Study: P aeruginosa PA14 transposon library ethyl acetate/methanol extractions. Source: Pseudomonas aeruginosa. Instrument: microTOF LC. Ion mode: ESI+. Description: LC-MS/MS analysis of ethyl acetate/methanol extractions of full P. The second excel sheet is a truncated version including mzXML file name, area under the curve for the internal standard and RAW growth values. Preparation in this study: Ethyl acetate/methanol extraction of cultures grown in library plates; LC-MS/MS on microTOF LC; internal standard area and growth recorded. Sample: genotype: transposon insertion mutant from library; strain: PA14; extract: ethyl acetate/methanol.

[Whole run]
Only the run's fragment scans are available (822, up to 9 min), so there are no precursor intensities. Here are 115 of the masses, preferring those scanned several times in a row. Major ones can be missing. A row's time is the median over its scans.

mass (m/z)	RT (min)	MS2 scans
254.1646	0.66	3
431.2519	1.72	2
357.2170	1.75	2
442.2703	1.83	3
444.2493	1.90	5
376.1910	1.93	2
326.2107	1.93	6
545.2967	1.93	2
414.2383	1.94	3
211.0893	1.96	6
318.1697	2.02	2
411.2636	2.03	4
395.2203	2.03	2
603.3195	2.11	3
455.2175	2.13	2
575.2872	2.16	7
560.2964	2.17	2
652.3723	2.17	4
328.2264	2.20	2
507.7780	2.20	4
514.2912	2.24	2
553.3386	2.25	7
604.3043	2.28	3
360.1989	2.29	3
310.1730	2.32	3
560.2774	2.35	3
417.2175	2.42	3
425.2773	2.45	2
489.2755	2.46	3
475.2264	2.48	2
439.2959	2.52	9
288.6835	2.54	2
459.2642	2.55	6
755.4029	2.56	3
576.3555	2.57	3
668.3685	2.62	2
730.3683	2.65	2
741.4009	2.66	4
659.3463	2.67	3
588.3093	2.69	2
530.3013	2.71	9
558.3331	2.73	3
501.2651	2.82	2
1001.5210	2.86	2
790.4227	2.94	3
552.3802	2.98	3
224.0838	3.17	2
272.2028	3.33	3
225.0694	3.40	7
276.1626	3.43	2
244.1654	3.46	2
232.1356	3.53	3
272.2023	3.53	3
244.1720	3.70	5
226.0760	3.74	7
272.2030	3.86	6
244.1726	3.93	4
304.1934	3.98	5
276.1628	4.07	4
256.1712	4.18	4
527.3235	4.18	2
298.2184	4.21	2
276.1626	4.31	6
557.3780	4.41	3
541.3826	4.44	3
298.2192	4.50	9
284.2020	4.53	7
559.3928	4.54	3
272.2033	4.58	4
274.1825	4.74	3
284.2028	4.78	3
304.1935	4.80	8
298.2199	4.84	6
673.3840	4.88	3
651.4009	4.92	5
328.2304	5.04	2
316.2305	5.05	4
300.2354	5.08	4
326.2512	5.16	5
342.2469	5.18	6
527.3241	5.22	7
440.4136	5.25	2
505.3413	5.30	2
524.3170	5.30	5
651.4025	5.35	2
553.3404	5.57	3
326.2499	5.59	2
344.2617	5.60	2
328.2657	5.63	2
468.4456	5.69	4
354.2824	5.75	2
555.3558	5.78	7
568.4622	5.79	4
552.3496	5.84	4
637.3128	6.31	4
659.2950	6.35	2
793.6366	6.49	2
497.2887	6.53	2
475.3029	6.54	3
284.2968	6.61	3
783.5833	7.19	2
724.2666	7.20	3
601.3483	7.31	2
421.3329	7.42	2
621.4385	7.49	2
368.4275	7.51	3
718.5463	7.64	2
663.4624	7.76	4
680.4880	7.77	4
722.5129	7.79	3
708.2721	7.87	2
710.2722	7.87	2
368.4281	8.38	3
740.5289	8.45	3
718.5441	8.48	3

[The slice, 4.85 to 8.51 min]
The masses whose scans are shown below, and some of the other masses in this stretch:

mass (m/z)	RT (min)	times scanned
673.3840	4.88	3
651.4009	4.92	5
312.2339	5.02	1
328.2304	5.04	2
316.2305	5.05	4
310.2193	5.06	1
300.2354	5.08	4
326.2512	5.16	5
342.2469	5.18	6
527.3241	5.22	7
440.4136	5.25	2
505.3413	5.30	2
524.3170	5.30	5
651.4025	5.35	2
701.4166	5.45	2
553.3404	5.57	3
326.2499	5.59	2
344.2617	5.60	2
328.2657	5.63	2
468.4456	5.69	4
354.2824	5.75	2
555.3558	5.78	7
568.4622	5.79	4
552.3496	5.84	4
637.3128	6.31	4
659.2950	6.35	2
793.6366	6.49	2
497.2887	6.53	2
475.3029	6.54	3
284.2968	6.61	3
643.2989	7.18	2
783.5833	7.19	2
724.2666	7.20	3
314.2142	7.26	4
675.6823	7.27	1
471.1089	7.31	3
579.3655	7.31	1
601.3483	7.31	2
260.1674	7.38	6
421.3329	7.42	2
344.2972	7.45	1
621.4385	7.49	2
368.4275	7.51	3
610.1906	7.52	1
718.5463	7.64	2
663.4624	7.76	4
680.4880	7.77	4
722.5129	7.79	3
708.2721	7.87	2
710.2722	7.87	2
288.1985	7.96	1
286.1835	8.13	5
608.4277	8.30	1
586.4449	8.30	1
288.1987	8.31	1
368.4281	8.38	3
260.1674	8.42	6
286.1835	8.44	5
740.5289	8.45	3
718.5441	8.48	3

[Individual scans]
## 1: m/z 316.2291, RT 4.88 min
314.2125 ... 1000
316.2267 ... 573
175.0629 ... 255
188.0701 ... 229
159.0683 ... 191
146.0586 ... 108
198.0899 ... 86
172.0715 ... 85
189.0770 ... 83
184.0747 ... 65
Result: Likely formula C20H29NO2 ([M+H]+, ion C20H30NO2+).

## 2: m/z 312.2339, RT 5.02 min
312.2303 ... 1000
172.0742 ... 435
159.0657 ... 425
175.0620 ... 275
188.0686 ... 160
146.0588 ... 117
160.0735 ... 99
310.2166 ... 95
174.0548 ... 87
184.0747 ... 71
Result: Best ion formula, uncertain: C21H30NO+. A better scan would help confirm this.

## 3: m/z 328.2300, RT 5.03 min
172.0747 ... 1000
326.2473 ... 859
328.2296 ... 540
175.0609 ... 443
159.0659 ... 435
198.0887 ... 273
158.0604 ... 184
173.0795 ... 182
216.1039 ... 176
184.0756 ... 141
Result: Best ion formula, uncertain: C21H30NO2+.

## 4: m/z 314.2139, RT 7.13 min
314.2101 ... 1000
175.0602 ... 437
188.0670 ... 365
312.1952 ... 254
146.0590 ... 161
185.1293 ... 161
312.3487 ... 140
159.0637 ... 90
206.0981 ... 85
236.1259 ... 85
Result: Best ion formula, uncertain: C20H28NO2+. A better scan would help confirm this.

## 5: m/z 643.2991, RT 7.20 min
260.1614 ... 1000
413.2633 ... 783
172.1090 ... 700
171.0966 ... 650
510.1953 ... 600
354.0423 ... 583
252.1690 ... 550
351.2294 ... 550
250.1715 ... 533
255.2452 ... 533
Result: Best ion formula, uncertain: C33H50NaO7P2+. This ion alone may not settle the call. (p = 0.54)

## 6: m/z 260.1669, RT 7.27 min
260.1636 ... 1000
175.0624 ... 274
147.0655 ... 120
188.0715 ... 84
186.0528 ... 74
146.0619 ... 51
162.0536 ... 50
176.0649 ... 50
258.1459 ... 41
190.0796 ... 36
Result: Likely formula C16H21NO2 ([M+H]+, ion C16H22NO2+). (p = 0.75).
Chance of each structure for C16H21NO2 [M+H]+:
  0.37 2-heptyl-3-hydroxy-4(1H)-Quinolone, CCCCCCCc1nc2ccccc2c(O)c1O
  0.63 none of these
Peak assignments:
  m/z 260.1636 C16H22NO2+ precursor
  m/z 188.0715 C11H10NO2+
  m/z 162.0536 C9H8NO2+
  m/z 146.0619 C9H8NO+

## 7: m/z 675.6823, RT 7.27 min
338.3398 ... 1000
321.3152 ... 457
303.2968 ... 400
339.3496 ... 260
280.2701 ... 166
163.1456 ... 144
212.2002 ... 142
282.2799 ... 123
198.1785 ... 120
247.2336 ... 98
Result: Best ion formula, uncertain: C44H87N2O2+. A better scan would help confirm this. (p = 0.86).
Peak assignments:
  m/z 338.3398 C22H44NO+
  m/z 321.3152 C22H41O+
  m/z 282.2799 C18H36NO+
  m/z 212.2002 C13H26NO+
  m/z 163.1456 C7H19N2O2+

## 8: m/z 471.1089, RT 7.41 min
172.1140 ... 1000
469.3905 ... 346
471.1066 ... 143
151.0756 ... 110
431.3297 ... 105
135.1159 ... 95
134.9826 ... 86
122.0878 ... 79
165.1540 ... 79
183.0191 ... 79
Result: Best ion formula, uncertain: C26H16N4NaO4+. This ion alone may not settle the call. Much of the strong signal is not assigned to this ion.

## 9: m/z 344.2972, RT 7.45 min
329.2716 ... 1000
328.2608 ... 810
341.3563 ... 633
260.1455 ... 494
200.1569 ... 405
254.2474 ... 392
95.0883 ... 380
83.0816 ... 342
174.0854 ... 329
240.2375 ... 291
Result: Best ion formula, uncertain: C23H38NO+. A better scan would help confirm this. (p = 0.75).
Peak assignments:
  m/z 328.2608 C22H34NO+
  m/z 254.2474 C16H32NO+

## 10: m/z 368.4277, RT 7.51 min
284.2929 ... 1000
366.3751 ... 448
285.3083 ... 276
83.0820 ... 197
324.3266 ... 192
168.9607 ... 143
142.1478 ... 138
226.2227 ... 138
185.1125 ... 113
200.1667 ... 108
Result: Best ion formula, uncertain: C25H54N+. A better scan would help confirm this.

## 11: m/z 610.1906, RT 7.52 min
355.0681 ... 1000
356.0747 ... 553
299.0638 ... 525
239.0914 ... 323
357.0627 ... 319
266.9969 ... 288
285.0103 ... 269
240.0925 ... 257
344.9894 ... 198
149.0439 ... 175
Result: Reads as siloxane background ion. A better scan would help confirm this. (p = 0.86)

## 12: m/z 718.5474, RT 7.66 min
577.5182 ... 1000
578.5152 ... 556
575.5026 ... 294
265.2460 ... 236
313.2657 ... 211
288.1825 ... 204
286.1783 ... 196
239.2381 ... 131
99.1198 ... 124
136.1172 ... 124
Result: Best ion formula, uncertain: C39H77NO8P+. A better scan would help confirm this. (p = 0.77).
Peak assignments:
  m/z 578.5152 C36H68NO4+
  m/z 577.5182 C37H69O4+
  m/z 575.5026 C37H67O4+
  m/z 288.1825 C14H26NO5+
  m/z 239.2381 C16H31O+

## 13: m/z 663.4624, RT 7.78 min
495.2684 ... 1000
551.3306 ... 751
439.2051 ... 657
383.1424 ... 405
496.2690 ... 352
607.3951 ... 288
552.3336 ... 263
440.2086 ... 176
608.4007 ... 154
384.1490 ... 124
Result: Best ion formula, uncertain: C42H64O4P+. A better scan would help confirm this. (p = 0.53).
Chance of each structure for C42H63O4P [M+H]+:
  0.39 Tris(2,4-di-tert-butylphenyl)phosphate, CC(C)(C)c1ccc(OP(=O)(Oc2ccc(C(C)(C)C)cc2C(C)(C)C)Oc2ccc(C(C)(C)C)cc2C(C)(C)C)c(C(C)(C)C)c1
  0.61 none of these
Peak assignments:
  m/z 607.3951 C38H56O4P+
  m/z 551.3306 C34H48O4P+
  m/z 495.2684 C30H40O4P+
  m/z 439.2051 C26H32O4P+
  m/z 383.1424 C22H24O4P+

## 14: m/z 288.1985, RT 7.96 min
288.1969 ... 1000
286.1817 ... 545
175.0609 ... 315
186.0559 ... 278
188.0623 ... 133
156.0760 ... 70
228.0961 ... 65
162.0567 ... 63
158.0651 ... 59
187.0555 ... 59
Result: Best ion formula, uncertain: C18H26NO2+. A better scan would help confirm this.

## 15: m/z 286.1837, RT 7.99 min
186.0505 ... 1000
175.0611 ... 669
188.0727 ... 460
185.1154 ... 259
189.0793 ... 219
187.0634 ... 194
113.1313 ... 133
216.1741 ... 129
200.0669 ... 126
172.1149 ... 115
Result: Best ion formula, uncertain: C18H24NO2+. A better scan would help confirm this. (p = 0.89).
Chance of each structure for C18H23NO2 [M+H]+:
  0.12 1-hydroxy-2-(non-1-en-1-yl)quinolin-4-one, CCCCCCCC=Cc1cc(=O)c2ccccc2n1O
  0.06 CCCCCCCC=Cc1[nH]c2ccccc2c(=O)c1O (in silico)
  0.03 3-(3-cyclohexylpropyl)-4-hydroxy-1H-quinolin-2-one, O=c1[nH]c2ccccc2c(O)c1CCCC1CCCCC1
  0.79 none of these
Peak assignments:
  m/z 216.1741 C15H22N+
  m/z 188.0727 C11H10NO2+
  m/z 113.1313 C8H17+

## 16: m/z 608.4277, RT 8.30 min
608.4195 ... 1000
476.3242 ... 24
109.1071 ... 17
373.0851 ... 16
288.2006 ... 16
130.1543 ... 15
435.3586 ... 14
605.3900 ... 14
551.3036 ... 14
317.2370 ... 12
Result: Best ion formula, uncertain: C36H60NNaO3P+. This ion alone may not settle the call.

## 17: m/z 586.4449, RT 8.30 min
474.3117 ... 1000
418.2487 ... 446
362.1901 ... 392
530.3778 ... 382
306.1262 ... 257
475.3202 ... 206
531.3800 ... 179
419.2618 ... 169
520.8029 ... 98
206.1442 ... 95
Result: Likely formula C36H60NO3P ([M+H]+, ion C36H61NO3P+). (p = 0.80).
Chance of each structure for C36H60NO3P [M+H]+:
  0.11 CCCCN(CCCC)P(=O)(Oc1ccc(C(C)(C)C)cc1C(C)(C)C)Oc1ccc(C(C)(C)C)cc1C(C)(C)C (in silico)
  0.03 CC(C)(C)c1cc(C(C)(C)C)c(OP(N)(=O)Oc2c(C(C)(C)C)cc(C(C)(C)C)cc2C(C)(C)C)c(C(C)(C)C)c1 (in silico)
  0.86 none of these
Peak assignments:
  m/z 530.3778 C32H53NO3P+
  m/z 474.3117 C28H45NO3P+
  m/z 418.2487 C24H37NO3P+
  m/z 362.1901 C20H29NO3P+

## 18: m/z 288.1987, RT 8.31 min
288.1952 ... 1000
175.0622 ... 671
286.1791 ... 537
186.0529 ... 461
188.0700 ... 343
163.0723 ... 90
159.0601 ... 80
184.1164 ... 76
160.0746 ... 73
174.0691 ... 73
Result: Likely calcium adduct ion: CaC17H30N+. (p = 0.56)

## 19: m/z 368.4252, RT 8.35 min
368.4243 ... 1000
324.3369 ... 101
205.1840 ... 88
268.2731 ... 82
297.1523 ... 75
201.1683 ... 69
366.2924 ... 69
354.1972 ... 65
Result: Best ion formula, uncertain: C25H54N+.

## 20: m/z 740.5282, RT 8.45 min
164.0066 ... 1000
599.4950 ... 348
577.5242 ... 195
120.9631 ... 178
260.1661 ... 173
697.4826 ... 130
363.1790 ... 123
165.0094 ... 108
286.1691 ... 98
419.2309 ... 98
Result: Best ion formula, uncertain: C39H76NNaO8P+. A better scan would help confirm this. (p = 0.73).
Peak assignments:
  m/z 697.4826 C37H71NaO8P+
  m/z 577.5242 C37H69O4+
  m/z 260.1661 C16H22NO2+
  m/z 164.0066 C2H8NNaO4P+

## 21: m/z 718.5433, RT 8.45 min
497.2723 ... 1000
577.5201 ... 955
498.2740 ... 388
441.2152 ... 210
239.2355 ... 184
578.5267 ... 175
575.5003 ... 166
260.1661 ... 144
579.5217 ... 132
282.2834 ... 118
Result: Best ion formula, uncertain: C39H77NO8P+. Much of the strong signal is not assigned to this ion.

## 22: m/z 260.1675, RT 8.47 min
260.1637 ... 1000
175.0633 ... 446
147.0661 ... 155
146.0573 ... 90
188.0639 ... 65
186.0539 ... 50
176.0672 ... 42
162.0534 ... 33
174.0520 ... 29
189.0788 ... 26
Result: Likely formula C16H21NO2 ([M+H]+, ion C16H22NO2+). (p = 0.74).
Chance of each structure for C16H21NO2 [M+H]+:
  0.24 2-heptyl-3-hydroxy-4(1H)-Quinolone, CCCCCCCc1nc2ccccc2c(O)c1O
  0.76 none of these
Peak assignments:
  m/z 260.1637 C16H22NO2+ precursor
  m/z 162.0534 C9H8NO2+

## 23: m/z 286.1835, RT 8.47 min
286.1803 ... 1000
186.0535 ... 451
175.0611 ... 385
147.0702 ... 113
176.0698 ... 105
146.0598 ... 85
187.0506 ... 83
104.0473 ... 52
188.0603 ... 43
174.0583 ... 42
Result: Best ion formula, uncertain: C18H24NO2+. A better scan would help confirm this. (p = 0.80).
Peak assignments:
  m/z 286.1803 C18H24NO2+ precursor
  m/z 186.0535 C11H8NO2+
  m/z 176.0698 C10H10NO2+
  m/z 146.0598 C9H8NO+

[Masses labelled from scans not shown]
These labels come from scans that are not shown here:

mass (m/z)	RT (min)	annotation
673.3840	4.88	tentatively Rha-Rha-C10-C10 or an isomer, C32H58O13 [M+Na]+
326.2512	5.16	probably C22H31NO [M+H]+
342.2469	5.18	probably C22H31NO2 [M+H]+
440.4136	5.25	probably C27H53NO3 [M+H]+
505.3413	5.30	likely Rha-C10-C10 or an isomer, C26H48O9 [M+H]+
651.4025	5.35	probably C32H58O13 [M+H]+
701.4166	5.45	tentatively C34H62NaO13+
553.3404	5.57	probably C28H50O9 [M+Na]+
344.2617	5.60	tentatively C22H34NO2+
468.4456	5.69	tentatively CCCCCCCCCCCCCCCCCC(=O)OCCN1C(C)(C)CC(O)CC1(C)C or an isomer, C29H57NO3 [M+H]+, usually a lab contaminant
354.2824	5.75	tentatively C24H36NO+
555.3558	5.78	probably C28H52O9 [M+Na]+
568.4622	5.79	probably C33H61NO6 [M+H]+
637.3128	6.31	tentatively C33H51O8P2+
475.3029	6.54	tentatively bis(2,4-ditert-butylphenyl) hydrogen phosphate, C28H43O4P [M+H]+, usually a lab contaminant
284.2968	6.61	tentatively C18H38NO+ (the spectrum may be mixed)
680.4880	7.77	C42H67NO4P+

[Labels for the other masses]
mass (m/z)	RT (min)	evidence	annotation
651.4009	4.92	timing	probably [M+H]+ of the molecule that gives 673.3840 (tentatively Rha-Rha-C10-C10 or an isomer)
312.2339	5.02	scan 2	tentatively C21H30NO+
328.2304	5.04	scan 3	tentatively C21H30NO2+
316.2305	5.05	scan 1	probably C20H29NO2 [M+H]+
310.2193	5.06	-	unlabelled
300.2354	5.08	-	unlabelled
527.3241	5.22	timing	probably [M+Na]+ of the molecule that gives 505.3413 (likely Rha-C10-C10 or an isomer)
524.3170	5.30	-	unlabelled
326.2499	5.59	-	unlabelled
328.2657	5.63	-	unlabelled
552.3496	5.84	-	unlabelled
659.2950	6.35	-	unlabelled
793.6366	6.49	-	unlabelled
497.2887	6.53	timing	probably [M+Na]+ of the molecule that gives 475.3029 (C28H43O4P), usually a lab contaminant
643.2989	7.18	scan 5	tentatively C33H50NaO7P2+
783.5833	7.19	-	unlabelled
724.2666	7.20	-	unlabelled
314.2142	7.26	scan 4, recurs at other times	tentatively C20H28NO2+ (perhaps background, or a peak's tail)
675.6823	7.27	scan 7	tentatively C44H87N2O2+
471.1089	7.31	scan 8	tentatively C26H16N4NaO4+ (the spectrum may be mixed)
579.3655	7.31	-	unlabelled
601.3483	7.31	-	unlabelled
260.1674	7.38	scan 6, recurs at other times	probably C16H21NO2 [M+H]+ (perhaps background, or a peak's tail)
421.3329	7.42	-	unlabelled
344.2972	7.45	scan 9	tentatively C23H38NO+
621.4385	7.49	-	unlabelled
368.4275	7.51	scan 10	tentatively C25H54N+
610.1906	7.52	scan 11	probably a siloxane background ion
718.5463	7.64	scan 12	tentatively C39H77NO8P+
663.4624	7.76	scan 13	tentatively C42H64O4P+
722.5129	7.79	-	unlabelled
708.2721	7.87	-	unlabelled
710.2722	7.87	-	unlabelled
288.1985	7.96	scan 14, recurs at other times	tentatively C18H26NO2+ (perhaps background, or a peak's tail)
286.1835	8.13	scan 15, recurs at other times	tentatively C18H24NO2+ (perhaps background, or a peak's tail)
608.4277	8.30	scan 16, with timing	probably [M+Na]+ of the molecule that gives 586.4449 (C36H60NO3P)
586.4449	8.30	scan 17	probably C36H60NO3P [M+H]+
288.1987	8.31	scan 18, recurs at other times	probably a calcium adduct ion (perhaps background, or a peak's tail)
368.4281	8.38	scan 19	tentatively C25H54N+
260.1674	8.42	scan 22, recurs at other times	probably C16H21NO2 [M+H]+ (perhaps background, or a peak's tail)
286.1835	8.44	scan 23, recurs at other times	tentatively C18H24NO2+ (perhaps background, or a peak's tail)
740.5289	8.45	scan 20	tentatively C39H76NNaO8P+
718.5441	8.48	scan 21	tentatively C39H77NO8P+ (the spectrum may be mixed)

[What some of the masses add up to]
- At 4.88 min, 2 masses probably come from one molecule, tentatively Rha-Rha-C10-C10 or an isomer (C32H58O13): 673.3840 [M+Na]+ and 651.4009 [M+H]+.
- At 5.30 min, 2 masses probably come from one molecule, likely Rha-C10-C10 or an isomer (C26H48O9): 505.3413 [M+H]+ and 527.3241 [M+Na]+.
- At 6.54 min, 2 masses probably come from one molecule, tentatively bis(2,4-ditert-butylphenyl) hydrogen phosphate (C28H43O4P), usually a lab contaminant: 475.3029 [M+H]+ and 497.2887 [M+Na]+.
- At 8.30 min, 2 masses probably come from one molecule, C36H60NO3P: 586.4449 [M+H]+ and 608.4277 [M+Na]+.